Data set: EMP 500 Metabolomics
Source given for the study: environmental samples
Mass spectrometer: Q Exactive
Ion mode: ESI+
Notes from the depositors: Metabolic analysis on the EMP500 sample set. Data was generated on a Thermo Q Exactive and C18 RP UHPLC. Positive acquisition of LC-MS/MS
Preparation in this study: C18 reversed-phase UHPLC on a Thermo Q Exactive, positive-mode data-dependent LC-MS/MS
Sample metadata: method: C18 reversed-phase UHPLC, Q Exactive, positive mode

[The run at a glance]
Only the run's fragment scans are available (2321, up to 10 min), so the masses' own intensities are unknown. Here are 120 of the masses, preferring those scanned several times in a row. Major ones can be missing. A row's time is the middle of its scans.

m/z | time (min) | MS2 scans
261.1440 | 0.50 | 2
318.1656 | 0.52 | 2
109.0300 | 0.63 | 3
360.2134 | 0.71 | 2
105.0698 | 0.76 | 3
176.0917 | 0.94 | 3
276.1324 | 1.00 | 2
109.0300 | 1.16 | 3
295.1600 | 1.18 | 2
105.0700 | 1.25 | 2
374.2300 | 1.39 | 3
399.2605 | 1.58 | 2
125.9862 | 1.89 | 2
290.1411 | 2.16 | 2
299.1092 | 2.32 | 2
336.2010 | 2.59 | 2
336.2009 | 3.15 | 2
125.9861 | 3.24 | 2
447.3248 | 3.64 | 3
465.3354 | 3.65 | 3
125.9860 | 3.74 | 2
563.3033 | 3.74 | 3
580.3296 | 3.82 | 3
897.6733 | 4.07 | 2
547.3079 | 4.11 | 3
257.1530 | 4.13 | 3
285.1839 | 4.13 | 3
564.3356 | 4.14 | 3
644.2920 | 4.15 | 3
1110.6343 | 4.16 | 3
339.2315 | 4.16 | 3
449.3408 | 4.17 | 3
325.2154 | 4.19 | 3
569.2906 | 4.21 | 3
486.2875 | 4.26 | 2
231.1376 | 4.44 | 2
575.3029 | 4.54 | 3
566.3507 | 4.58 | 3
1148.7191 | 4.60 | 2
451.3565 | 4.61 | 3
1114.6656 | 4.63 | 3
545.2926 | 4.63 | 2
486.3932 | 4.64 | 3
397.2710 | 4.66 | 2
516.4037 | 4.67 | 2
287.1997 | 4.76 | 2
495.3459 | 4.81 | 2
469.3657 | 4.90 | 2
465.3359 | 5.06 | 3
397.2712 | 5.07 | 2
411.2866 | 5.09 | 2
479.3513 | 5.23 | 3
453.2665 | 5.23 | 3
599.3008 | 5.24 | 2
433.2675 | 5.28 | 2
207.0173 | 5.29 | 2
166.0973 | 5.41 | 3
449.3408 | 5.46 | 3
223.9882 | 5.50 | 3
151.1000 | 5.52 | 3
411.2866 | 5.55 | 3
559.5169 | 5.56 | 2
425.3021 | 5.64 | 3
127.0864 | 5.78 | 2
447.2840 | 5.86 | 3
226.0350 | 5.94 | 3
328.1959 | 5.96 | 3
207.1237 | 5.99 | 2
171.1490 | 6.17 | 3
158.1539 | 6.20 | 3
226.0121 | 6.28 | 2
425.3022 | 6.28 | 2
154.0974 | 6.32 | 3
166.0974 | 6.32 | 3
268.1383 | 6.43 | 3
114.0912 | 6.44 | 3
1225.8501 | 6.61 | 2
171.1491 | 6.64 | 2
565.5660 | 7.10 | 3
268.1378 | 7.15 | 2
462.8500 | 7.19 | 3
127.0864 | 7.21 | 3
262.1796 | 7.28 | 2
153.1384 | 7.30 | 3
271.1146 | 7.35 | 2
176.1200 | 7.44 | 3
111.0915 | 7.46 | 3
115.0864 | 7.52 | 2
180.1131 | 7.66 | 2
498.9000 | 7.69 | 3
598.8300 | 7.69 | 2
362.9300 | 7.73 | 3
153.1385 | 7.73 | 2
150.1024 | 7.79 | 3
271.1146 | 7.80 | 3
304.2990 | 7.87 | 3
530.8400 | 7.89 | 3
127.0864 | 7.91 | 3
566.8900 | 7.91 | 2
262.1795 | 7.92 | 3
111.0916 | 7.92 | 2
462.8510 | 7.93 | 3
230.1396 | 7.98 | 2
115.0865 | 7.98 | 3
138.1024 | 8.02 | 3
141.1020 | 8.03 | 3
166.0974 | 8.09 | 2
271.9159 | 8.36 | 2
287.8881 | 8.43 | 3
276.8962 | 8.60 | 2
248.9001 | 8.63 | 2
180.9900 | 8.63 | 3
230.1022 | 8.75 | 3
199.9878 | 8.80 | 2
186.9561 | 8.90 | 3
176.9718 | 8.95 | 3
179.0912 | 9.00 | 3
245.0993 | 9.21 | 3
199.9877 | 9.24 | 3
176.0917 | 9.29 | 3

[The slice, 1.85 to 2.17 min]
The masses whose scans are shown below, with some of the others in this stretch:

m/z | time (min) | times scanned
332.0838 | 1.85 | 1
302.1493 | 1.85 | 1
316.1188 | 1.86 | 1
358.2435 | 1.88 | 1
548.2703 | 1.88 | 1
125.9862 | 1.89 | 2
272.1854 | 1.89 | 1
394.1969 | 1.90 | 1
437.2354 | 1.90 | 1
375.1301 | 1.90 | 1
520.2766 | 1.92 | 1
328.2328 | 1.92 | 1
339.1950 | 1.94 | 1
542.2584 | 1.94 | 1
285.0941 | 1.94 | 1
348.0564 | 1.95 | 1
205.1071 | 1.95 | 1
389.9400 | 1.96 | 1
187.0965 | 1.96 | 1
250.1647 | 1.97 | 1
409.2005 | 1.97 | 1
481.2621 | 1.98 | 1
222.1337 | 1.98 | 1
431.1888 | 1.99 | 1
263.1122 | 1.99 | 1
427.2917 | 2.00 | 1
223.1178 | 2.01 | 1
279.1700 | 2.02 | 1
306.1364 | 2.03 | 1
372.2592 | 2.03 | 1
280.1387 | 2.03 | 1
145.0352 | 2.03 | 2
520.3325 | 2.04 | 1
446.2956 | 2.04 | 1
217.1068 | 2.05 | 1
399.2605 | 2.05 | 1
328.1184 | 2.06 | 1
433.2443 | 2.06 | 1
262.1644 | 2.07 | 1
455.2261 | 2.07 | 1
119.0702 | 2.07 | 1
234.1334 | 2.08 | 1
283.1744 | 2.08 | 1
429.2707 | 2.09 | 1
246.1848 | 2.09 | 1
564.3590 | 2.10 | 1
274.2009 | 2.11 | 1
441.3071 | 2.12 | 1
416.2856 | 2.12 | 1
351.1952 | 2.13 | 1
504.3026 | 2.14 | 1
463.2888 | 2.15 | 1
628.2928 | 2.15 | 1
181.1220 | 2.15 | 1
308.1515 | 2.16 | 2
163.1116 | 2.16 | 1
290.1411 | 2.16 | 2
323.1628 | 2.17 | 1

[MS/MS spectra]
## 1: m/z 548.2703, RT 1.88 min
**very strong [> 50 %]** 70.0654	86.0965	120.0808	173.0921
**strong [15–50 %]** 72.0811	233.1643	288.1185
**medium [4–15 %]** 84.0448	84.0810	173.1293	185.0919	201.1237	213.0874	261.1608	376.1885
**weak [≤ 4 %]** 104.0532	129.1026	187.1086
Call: Ion C26H38N5O8+, likely [M+H]+ of C26H37N5O8; structure open. Estimated probability 0.74.
Possible structures for C26H37N5O8 [M+H]+ (probability):
- CC(C)CC(N)C(=O)NC(Cc1ccccc1)C(=O)NC(CC(=O)O)C(=O)N1CCCC1C(=O)NCC(=O)O (in silico) (0.11)
- CCC(C)C(N)C(=O)NC(CC(=O)O)C(=O)NC(Cc1ccccc1)C(=O)N1CCCC1C(=O)NCC(=O)O (in silico) (0.05)
- not listed (0.84)
Fragment ions:
- m/z 288.1185 C11H18N3O6+
- m/z 261.1608 C15H21N2O2+
- m/z 233.1643 C14H21N2O+
- m/z 213.0874 C9H13N2O4+
- m/z 201.1237 C9H17N2O3+
- m/z 185.0919 C8H13N2O3+
- m/z 173.1293 C8H17N2O2+
- m/z 173.0921 C7H13N2O3+
- m/z 120.0808 C8H10N+
- m/z 86.0965 C5H12N+
- m/z 84.0810 C5H10N+
- m/z 84.0448 C4H6NO+
- m/z 72.0811 C4H10N+
- m/z 70.0654 C4H8N+

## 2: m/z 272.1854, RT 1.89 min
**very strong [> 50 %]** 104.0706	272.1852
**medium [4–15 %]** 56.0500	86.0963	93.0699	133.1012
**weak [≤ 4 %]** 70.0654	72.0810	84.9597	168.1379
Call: Ion C14H26NO4+, likely [M+H]+ of C14H25NO4; structure open. Estimated probability 0.71.
Fragment ions:
- m/z 272.1852 C14H26NO4+ precursor
- m/z 133.1012 C10H13+
- m/z 104.0706 C4H10NO2+
- m/z 93.0699 C7H9+
- m/z 86.0963 C5H12N+
- m/z 56.0500 C3H6N+

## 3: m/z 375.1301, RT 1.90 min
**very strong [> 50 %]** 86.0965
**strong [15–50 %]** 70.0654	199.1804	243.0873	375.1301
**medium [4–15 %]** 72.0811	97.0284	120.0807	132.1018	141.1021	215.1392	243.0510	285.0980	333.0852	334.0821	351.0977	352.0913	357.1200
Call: Ion C17H19N4O6+, likely [M+H]+ of C17H18N4O6; structure open. Estimated probability 0.80. Class: Pteridines and derivatives. A better scan would help confirm this.
Fragment ions:
- m/z 375.1301 C17H19N4O6+ precursor
- m/z 357.1200 C17H17N4O5+
- m/z 285.0980 C14H13N4O3+
- m/z 243.0873 C12H11N4O2+
- m/z 243.0510 C11H7N4O3+
- m/z 141.1021 C7H13N2O+
- m/z 120.0807 C8H10N+
- m/z 97.0284 C5H5O2+
- m/z 86.0965 C5H12N+
- m/z 72.0811 C4H10N+
- m/z 70.0654 C4H8N+

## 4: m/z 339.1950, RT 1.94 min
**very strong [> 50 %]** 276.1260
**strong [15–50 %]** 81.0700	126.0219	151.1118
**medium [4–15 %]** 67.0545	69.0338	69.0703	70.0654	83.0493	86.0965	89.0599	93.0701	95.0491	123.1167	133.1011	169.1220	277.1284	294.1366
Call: Best ion formula, uncertain: C14H31N2O5S+. Another ion of the same compound would help confirm this. Estimated probability 0.52.
Fragment ions:
- m/z 294.1366 C12H24NO5S+
- m/z 276.1260 C12H22NO4S+
- m/z 169.1220 C10H17O2+
- m/z 151.1118 C10H15O+
- m/z 133.1011 C10H13+
- m/z 126.0219 C2H8NO3S+
- m/z 123.1167 C9H15+
- m/z 95.0491 C6H7O+
- m/z 93.0701 C7H9+
- m/z 89.0599 C4H9O2+
- m/z 86.0965 C5H12N+
- m/z 83.0493 C5H7O+
- m/z 81.0700 C6H9+
- m/z 70.0654 C4H8N+
- m/z 69.0703 C5H9+
- m/z 69.0338 C4H5O+
- m/z 67.0545 C5H7+

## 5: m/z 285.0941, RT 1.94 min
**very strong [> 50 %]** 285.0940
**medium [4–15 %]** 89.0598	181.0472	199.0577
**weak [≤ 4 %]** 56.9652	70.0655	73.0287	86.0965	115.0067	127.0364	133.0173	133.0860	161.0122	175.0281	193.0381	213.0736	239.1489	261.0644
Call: Best ion formula, uncertain: C11H18NaO7+. Estimated probability 0.67.
Fragment ions:
- m/z 285.0940 C11H18NaO7+ precursor
- m/z 213.0736 C8H14NaO5+
- m/z 199.0577 C7H12NaO5+
- m/z 181.0472 C7H10NaO4+
- m/z 133.0860 C6H13O3+
- m/z 127.0364 C4H8NaO3+
- m/z 89.0598 C4H9O2+
- m/z 73.0287 C3H5O2+

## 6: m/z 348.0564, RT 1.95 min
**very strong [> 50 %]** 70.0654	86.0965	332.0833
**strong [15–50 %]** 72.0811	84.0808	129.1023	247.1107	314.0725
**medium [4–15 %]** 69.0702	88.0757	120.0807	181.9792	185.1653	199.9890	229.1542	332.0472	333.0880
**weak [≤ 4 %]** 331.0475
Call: By mass alone: 129.1023 C6H13N2O+, 120.0807 C8H10N+, 88.0757 C4H10NO+, 86.0965 C5H12N+, 84.0808 C5H10N+, 72.0811 C4H10N+, 70.0654 C4H8N+, 69.0702 C5H9+.

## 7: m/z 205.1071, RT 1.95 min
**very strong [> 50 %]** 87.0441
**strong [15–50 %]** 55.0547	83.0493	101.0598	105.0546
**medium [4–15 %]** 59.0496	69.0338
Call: Ion C9H17O5+, likely [M+H]+ of C9H16O5; structure open. Estimated probability 0.98.
Possible structures for C9H16O5 [M+H]+ (probability):
- 3-(3-hydroxybutanoyloxy)pentanoic acid, CCC(CC(=O)O)OC(=O)CC(C)O (0.10)
- not listed (0.90)
Fragment ions:
- m/z 105.0546 C4H9O3+
- m/z 101.0598 C5H9O2+
- m/z 87.0441 C4H7O2+
- m/z 83.0493 C5H7O+
- m/z 69.0338 C4H5O+
- m/z 59.0496 C3H7O+
- m/z 55.0547 C4H7+

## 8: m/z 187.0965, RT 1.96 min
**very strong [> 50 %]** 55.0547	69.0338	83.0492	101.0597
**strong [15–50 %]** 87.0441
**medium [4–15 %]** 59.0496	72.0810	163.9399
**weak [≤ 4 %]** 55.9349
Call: Appears at about the same time as scan 7, and the two masses fit one molecule, C9H16O5, as [M+H]+ there and [M+H-H2O]+ here. The ion is then C9H15O4+.
Fragment ions:
- m/z 101.0597 C5H9O2+
- m/z 87.0441 C4H7O2+
- m/z 83.0492 C5H7O+
- m/z 69.0338 C4H5O+
- m/z 59.0496 C3H7O+
- m/z 55.0547 C4H7+

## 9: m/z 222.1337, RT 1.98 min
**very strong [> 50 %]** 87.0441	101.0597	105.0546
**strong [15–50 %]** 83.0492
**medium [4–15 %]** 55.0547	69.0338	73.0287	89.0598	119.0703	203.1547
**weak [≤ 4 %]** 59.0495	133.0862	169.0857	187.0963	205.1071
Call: Comes out with scan 7, and together they fit one molecule, C9H16O5, as [M+H]+ there and [M+NH4]+ here. That would make the ion C9H20NO5+.
Possible structures for C9H16O5 [M+NH4]+ (probability):
- 3-(3-hydroxybutanoyloxy)pentanoic acid, CCC(CC(=O)O)OC(=O)CC(C)O (0.10)
- 3-(3-hydroxypentanoyloxy)butanoic acid, CCC(O)CC(=O)OC(C)CC(=O)O (0.04)
- not listed (0.86)
Fragment ions:
- m/z 119.0703 C5H11O3+
- m/z 105.0546 C4H9O3+
- m/z 101.0597 C5H9O2+
- m/z 89.0598 C4H9O2+
- m/z 87.0441 C4H7O2+
- m/z 83.0492 C5H7O+
- m/z 73.0287 C3H5O2+
- m/z 69.0338 C4H5O+
- m/z 55.0547 C4H7+

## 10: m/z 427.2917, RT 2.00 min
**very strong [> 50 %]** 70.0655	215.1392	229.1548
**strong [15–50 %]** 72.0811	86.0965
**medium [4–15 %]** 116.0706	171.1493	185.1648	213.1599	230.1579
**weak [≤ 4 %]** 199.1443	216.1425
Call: Ion C21H39N4O5+, likely [M+H]+ of C21H38N4O5; structure open. Estimated probability 0.99.
Fragment ions:
- m/z 229.1548 C11H21N2O3+
- m/z 215.1392 C10H19N2O3+
- m/z 213.1599 C11H21N2O2+
- m/z 185.1648 C10H21N2O+
- m/z 171.1493 C9H19N2O+
- m/z 116.0706 C5H10NO2+
- m/z 86.0965 C5H12N+
- m/z 72.0811 C4H10N+
- m/z 70.0655 C4H8N+

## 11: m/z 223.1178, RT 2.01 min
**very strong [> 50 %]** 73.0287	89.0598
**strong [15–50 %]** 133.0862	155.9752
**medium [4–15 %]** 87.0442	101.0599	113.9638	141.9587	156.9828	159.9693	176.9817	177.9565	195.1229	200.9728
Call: Ion C9H19O6+, likely [M+H]+ of C9H18O6; structure open. Estimated probability 0.93. Class: Carboxylic acids and derivatives.
Possible structures for C9H18O6 [M+H]+ (probability):
- 2-[2-[2-(2-hydroxyethoxy)ethoxy]ethoxy]ethyl formate, O=COCCOCCOCCOCCO (0.63)
- not listed (0.37)
Fragment ions:
- m/z 195.1229 C8H19O5+
- m/z 133.0862 C6H13O3+
- m/z 101.0599 C5H9O2+
- m/z 89.0598 C4H9O2+
- m/z 87.0442 C4H7O2+
- m/z 73.0287 C3H5O2+

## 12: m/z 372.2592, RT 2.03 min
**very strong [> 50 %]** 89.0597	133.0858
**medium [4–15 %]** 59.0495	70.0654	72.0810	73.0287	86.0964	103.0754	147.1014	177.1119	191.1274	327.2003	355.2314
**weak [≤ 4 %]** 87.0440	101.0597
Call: Ion C16H38NO8+, likely [M+NH4]+ of C16H34O8; structure open. Estimated probability 0.99. Class: Organooxygen compounds.
Possible structures for C16H34O8 [M+NH4]+ (probability):
- COCCOCCOCCOCCOCCOCCOCCOC (0.08)
- CC(O)COC(C)COCCOCCOCCOCCOCCO (in silico) (0.06)
- OCCCOCCOCCOCCOCCOCCOCCCO (0.04)
- not listed (0.82)
Fragment ions:
- m/z 355.2314 C16H35O8+
- m/z 327.2003 C14H31O8+
- m/z 191.1274 C9H19O4+
- m/z 177.1119 C8H17O4+
- m/z 147.1014 C7H15O3+
- m/z 133.0858 C6H13O3+
- m/z 103.0754 C5H11O2+
- m/z 89.0597 C4H9O2+
- m/z 73.0287 C3H5O2+
- m/z 59.0495 C3H7O+

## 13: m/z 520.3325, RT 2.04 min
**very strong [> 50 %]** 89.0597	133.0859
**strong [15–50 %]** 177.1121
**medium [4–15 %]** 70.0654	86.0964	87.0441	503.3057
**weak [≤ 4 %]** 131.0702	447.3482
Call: Ion formula C22H50NO12+; adduct and structure open. Estimated probability 0.98. Class: Organooxygen compounds.
Fragment ions:
- m/z 503.3057 C22H47O12+
- m/z 177.1121 C8H17O4+
- m/z 133.0859 C6H13O3+
- m/z 89.0597 C4H9O2+
- m/z 87.0441 C4H7O2+

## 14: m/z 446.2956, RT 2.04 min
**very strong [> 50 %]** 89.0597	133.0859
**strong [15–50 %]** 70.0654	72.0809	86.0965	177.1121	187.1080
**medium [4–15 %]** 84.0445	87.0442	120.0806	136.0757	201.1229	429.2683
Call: Ion formula C19H44NO10+; adduct and structure open. Estimated probability 0.99. Class: Organooxygen compounds.
Fragment ions:
- m/z 429.2683 C19H41O10+
- m/z 177.1121 C8H17O4+
- m/z 133.0859 C6H13O3+
- m/z 89.0597 C4H9O2+
- m/z 87.0442 C4H7O2+

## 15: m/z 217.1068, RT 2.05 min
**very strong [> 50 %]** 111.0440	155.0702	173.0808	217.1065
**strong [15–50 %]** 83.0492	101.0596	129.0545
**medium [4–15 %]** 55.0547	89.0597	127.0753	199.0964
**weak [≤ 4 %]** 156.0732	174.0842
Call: Ion formula C10H17O5+; adduct and structure open. Estimated probability 0.99.
Fragment ions:
- m/z 217.1065 C10H17O5+ precursor
- m/z 199.0964 C10H15O4+
- m/z 173.0808 C8H13O4+
- m/z 155.0702 C8H11O3+
- m/z 129.0545 C6H9O3+
- m/z 127.0753 C7H11O2+
- m/z 111.0440 C6H7O2+
- m/z 101.0596 C5H9O2+
- m/z 89.0597 C4H9O2+
- m/z 83.0492 C5H7O+
- m/z 55.0547 C4H7+

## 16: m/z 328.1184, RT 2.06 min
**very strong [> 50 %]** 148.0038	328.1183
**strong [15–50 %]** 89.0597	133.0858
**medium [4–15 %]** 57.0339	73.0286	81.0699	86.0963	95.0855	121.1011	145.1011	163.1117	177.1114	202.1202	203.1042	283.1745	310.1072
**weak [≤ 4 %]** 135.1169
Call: Ion C13H23NNaO5S+, likely [M+Na]+ of C13H23NO5S; structure open. Estimated probability 0.93.
Fragment ions:
- m/z 328.1183 C13H23NNaO5S+ precursor
- m/z 310.1072 C13H21NNaO4S+
- m/z 203.1042 C11H16NaO2+
- m/z 202.1202 C11H17NNaO+
- m/z 177.1114 C8H17O4+
- m/z 163.1117 C11H15O+
- m/z 145.1011 C11H13+
- m/z 133.0858 C6H13O3+
- m/z 121.1011 C9H13+
- m/z 95.0855 C7H11+
- m/z 89.0597 C4H9O2+
- m/z 86.0963 C5H12N+
- m/z 81.0699 C6H9+
- m/z 73.0286 C3H5O2+
- m/z 57.0339 C3H5O+

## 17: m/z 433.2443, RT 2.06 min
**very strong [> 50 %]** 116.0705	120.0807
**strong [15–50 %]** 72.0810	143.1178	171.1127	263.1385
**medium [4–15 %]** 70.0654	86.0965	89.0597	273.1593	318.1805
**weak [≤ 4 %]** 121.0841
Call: Ion C22H33N4O5+, likely [M+H]+ of C22H32N4O5; structure open. Estimated probability 0.99. Class: Polypeptides.
Possible structures for C22H32N4O5 [M+H]+ (probability):
- CC(N)C(=O)NC(C(=O)NC(Cc1ccccc1)C(=O)N1CCCC1C(=O)O)C(C)C (in silico) (0.14)
- not listed (0.86)
Fragment ions:
- m/z 318.1805 C17H24N3O3+
- m/z 273.1593 C16H21N2O2+
- m/z 263.1385 C14H19N2O3+
- m/z 171.1127 C8H15N2O2+
- m/z 143.1178 C7H15N2O+
- m/z 120.0807 C8H10N+
- m/z 116.0705 C5H10NO2+
- m/z 86.0965 C5H12N+
- m/z 72.0810 C4H10N+
- m/z 70.0654 C4H8N+

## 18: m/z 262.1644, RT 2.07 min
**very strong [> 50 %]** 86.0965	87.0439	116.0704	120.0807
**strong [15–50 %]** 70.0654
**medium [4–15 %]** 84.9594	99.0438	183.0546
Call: Ion formula C12H24NO5+; adduct and structure open. Estimated probability 0.92.
Fragment ions:
- m/z 120.0807 C8H10N+
- m/z 116.0704 C5H10NO2+
- m/z 99.0438 C5H7O2+
- m/z 87.0439 C4H7O2+
- m/z 86.0965 C5H12N+
- m/z 70.0654 C4H8N+

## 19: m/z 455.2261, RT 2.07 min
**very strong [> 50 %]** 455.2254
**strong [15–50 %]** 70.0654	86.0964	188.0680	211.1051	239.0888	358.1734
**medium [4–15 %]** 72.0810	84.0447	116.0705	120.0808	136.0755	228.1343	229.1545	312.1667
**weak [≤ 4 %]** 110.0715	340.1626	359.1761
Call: Comes out with scan 17, and the two masses fit one molecule, C22H32N4O5, as [M+H]+ there and [M+Na]+ here. So this ion is probably C22H32N4NaO5+.
Fragment ions:
- m/z 455.2254 C22H32N4NaO5+ precursor
- m/z 358.1734 C17H25N3NaO4+
- m/z 340.1626 C17H23N3NaO3+
- m/z 312.1667 C16H23N3NaO2+
- m/z 239.0888 C10H16NaO5+
- m/z 229.1545 C11H21N2O3+
- m/z 228.1343 C10H18N3O3+
- m/z 211.1051 C8H16N2NaO3+
- m/z 188.0680 C9H11NNaO2+
- m/z 136.0755 C8H10NO+
- m/z 120.0808 C8H10N+
- m/z 116.0705 C5H10NO2+
- m/z 110.0715 C5H8N3+
- m/z 86.0964 C5H12N+
- m/z 84.0447 C4H6NO+
- m/z 72.0810 C4H10N+
- m/z 70.0654 C4H8N+

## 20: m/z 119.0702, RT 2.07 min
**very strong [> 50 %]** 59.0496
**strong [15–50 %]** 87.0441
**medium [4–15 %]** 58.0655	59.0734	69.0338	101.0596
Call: Ion C5H11O3+, likely [M+H]+ of C5H10O3; structure open. Estimated probability 1.00.
Possible structures for C5H10O3 [M+H]+ (probability):
- COC(=O)CC(C)O (0.35)
- 3-hydroxypentanoic acid, CCC(O)CC(=O)O (0.10)
- 3-methoxybutanoic acid, COC(C)CC(=O)O (0.05)
- not listed (0.50)
Fragment ions:
- m/z 101.0596 C5H9O2+
- m/z 87.0441 C4H7O2+
- m/z 69.0338 C4H5O+
- m/z 59.0496 C3H7O+

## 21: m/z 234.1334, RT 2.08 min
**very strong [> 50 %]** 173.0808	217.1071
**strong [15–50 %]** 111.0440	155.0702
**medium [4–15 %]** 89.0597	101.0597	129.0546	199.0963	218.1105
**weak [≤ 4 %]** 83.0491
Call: Ion formula C10H20NO5+; adduct and structure open. Estimated probability 1.00.
Fragment ions:
- m/z 217.1071 C10H17O5+
- m/z 199.0963 C10H15O4+
- m/z 173.0808 C8H13O4+
- m/z 155.0702 C8H11O3+
- m/z 129.0546 C6H9O3+
- m/z 111.0440 C6H7O2+
- m/z 101.0597 C5H9O2+
- m/z 89.0597 C4H9O2+

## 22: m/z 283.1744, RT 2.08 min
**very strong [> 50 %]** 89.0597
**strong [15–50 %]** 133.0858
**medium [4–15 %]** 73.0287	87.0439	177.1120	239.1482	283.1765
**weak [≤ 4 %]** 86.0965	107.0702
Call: [M+H]+ of Hexaethylene glycol (C12H26O7); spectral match. OCCOCCOCCOCCOCCOCCO. (Organooxygen compounds).
Fragment ions:
- m/z 283.1765 C12H27O7+ precursor
- m/z 239.1482 C10H23O6+
- m/z 177.1120 C8H17O4+ (piece *CCOCCOCCOCCO)
- m/z 133.0858 C6H13O3+ (piece *CCOCCOCCO)
- m/z 89.0597 C4H9O2+ (piece *CCOCCO)
- m/z 87.0439 C4H7O2+

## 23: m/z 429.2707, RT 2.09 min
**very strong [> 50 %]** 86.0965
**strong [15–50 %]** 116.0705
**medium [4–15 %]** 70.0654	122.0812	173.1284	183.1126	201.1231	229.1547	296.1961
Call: Ion C20H37N4O6+, likely [M+H]+ of C20H36N4O6; structure open. Estimated probability 0.98. Class: Polypeptides.
Fragment ions:
- m/z 296.1961 C15H26N3O3+
- m/z 229.1547 C11H21N2O3+
- m/z 201.1231 C9H17N2O3+
- m/z 183.1126 C9H15N2O2+
- m/z 173.1284 C8H17N2O2+
- m/z 122.0812 C4H12NO3+
- m/z 116.0705 C5H10NO2+
- m/z 86.0965 C5H12N+
- m/z 70.0654 C4H8N+

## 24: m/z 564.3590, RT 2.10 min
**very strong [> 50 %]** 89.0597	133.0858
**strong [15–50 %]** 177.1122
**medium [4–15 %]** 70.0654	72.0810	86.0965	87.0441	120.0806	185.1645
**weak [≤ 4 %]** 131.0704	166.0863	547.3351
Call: Ion formula C24H54NO13+; adduct and structure open. Estimated probability 1.00. Class: Organooxygen compounds.
Fragment ions:
- m/z 177.1122 C8H17O4+
- m/z 133.0858 C6H13O3+
- m/z 89.0597 C4H9O2+
- m/z 87.0441 C4H7O2+

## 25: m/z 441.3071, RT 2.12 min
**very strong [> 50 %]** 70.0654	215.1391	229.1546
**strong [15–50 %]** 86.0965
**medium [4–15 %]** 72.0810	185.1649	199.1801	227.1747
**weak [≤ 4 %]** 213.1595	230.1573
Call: Ion C22H41N4O5+, likely [M+H]+ of C22H40N4O5; structure open. Estimated probability 0.99. Class: Polypeptides.
Possible structures for C22H40N4O5 [M+H]+ (probability):
- CCC(C)C(NC(=O)C(N)CC(C)C)C(=O)N1CCCC1C(=O)NC(C(=O)O)C(C)C (in silico) (0.04)
- CC(C)CC(N)C(=O)NC(CC(C)C)C(=O)N1CCCC1C(=O)NC(C(=O)O)C(C)C (in silico) (0.03)
- CCC(C)C(N)C(=O)NC(C(=O)N1CCCC1C(=O)NC(C(=O)O)C(C)C)C(C)CC (in silico) (0.03)
- not listed (0.90)
Fragment ions:
- m/z 229.1546 C11H21N2O3+
- m/z 227.1747 C12H23N2O2+
- m/z 215.1391 C10H19N2O3+
- m/z 199.1801 C11H23N2O+
- m/z 185.1649 C10H21N2O+
- m/z 86.0965 C5H12N+
- m/z 72.0810 C4H10N+
- m/z 70.0654 C4H8N+

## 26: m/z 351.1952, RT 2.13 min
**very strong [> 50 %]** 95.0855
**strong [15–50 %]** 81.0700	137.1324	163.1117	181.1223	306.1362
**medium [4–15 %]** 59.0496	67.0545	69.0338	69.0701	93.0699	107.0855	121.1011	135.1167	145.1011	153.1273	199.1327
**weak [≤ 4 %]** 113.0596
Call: Tentative formulas, best first: C23H27O3+, score 0.82. Under C23H27O3+: assigned ions: 199.1327 C11H19O3+, 181.1223 C11H17O2+, 163.1117 C11H15O+, 153.1273 C10H17O+, 145.1011 C11H13+, 137.1324 C10H17+, 135.1167 C10H15+, 121.1011 C9H13+, 107.0855 C8H11+, 95.0855 C7H11+, 93.0699 C7H9+, 81.0700 C6H9+, 69.0701 C5H9+, 69.0338 C4H5O+, 67.0545 C5H7+, 59.0496 C3H7O+.

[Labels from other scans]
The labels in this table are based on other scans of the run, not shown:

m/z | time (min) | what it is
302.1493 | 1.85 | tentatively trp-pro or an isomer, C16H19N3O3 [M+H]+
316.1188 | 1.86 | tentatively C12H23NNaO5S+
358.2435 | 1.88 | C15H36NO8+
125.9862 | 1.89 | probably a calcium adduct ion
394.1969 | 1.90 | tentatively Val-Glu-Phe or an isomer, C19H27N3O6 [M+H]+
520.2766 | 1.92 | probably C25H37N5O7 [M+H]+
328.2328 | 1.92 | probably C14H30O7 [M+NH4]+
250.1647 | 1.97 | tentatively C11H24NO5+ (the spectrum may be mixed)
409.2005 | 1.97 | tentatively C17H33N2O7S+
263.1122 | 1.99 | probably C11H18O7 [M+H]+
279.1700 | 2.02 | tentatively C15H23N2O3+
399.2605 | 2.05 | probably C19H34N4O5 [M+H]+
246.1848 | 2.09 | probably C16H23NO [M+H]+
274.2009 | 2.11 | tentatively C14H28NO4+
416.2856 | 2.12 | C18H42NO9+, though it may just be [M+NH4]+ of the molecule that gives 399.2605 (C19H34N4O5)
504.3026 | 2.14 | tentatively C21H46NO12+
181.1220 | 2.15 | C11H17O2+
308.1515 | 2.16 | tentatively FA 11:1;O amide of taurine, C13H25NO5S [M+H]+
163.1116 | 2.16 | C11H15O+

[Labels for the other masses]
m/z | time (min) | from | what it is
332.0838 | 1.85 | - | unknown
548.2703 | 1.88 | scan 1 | probably C26H37N5O8 [M+H]+
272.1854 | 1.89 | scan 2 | probably C14H25NO4 [M+H]+
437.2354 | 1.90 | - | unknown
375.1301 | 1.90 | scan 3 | probably C17H18N4O6 [M+H]+
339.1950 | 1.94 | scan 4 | tentatively C14H31N2O5S+
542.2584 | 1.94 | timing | probably [M+Na]+ of the molecule that gives 520.2766 (C25H37N5O7)
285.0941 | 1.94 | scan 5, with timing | probably [M+Na]+ of the molecule that gives 263.1122 (C11H18O7)
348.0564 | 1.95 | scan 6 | unknown
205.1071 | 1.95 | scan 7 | probably C9H16O5 [M+H]+
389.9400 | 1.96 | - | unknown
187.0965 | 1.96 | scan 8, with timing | probably [M+H-H2O]+ of the molecule that gives 205.1071 (C9H16O5)
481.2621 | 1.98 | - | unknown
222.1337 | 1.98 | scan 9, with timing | probably [M+NH4]+ of the molecule that gives 205.1071 (C9H16O5)
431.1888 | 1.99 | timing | probably [2M+Na]+ of the molecule that gives 205.1071 (C9H16O5)
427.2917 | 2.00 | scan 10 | probably C21H38N4O5 [M+H]+
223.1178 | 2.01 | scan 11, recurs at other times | probably C9H18O6 [M+H]+ (perhaps background, or a peak's tail)
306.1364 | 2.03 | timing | probably [M+H]+ of the molecule that gives 328.1184 (C13H23NO5S)
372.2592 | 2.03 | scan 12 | probably C16H34O8 [M+NH4]+
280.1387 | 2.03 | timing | probably [M+NH4]+ of the molecule that gives 263.1122 (C11H18O7)
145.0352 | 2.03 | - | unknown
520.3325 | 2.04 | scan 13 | C22H50NO12+
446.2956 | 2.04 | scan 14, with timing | C19H44NO10+, though it may just be [M+NH4]+ of the molecule that gives 429.2707 (C20H36N4O6)
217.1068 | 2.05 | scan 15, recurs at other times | C10H17O5+ (perhaps background, or a peak's tail)
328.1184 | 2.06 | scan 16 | probably C13H23NO5S [M+Na]+
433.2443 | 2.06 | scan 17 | probably C22H32N4O5 [M+H]+
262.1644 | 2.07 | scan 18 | C12H24NO5+
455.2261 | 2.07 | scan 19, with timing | probably [M+Na]+ of the molecule that gives 433.2443 (C22H32N4O5)
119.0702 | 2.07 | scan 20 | probably C5H10O3 [M+H]+
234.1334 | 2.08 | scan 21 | C10H20NO5+
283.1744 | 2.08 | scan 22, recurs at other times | putatively Hexaethylene glycol, C12H26O7 [M+H]+, usually a lab contaminant (perhaps background, or a peak's tail)
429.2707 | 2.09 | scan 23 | probably C20H36N4O6 [M+H]+
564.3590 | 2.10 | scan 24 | C24H54NO13+
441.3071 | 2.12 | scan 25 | probably C22H40N4O5 [M+H]+
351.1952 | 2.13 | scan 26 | unknown
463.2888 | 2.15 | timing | probably [M+Na]+ of the molecule that gives 441.3071 (C22H40N4O5)
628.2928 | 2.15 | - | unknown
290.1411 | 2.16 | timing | probably [M+H-H2O]+ of the molecule that gives 308.1515 (tentatively FA 11:1;O amide of taurine)
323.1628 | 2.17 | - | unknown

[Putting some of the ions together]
- At 1.92 min, 2 masses probably come from one molecule, C25H37N5O7: 520.2766 [M+H]+ and 542.2584 [M+Na]+.
- At 1.95 min, 4 masses probably come from one molecule, C9H16O5: 205.1071 [M+H]+, 222.1337 [M+NH4]+, 187.0965 [M+H-H2O]+ and 431.1888 [2M+Na]+.
- At 1.99 min, 3 masses probably come from one molecule, C11H18O7: 263.1122 [M+H]+, 285.0941 [M+Na]+ and 280.1387 [M+NH4]+.
- At 2.06 min, 2 masses probably come from one molecule, C13H23NO5S: 328.1184 [M+Na]+ and 306.1364 [M+H]+.
- At 2.06 min, 2 masses probably come from one molecule, C22H32N4O5: 433.2443 [M+H]+ and 455.2261 [M+Na]+.
- At 2.12 min, 2 masses probably come from one molecule, C22H40N4O5: 441.3071 [M+H]+ and 463.2888 [M+Na]+.
- At 2.16 min, 2 masses probably come from one molecule, tentatively FA 11:1;O amide of taurine (C13H25NO5S): 308.1515 [M+H]+ and 290.1411 [M+H-H2O]+.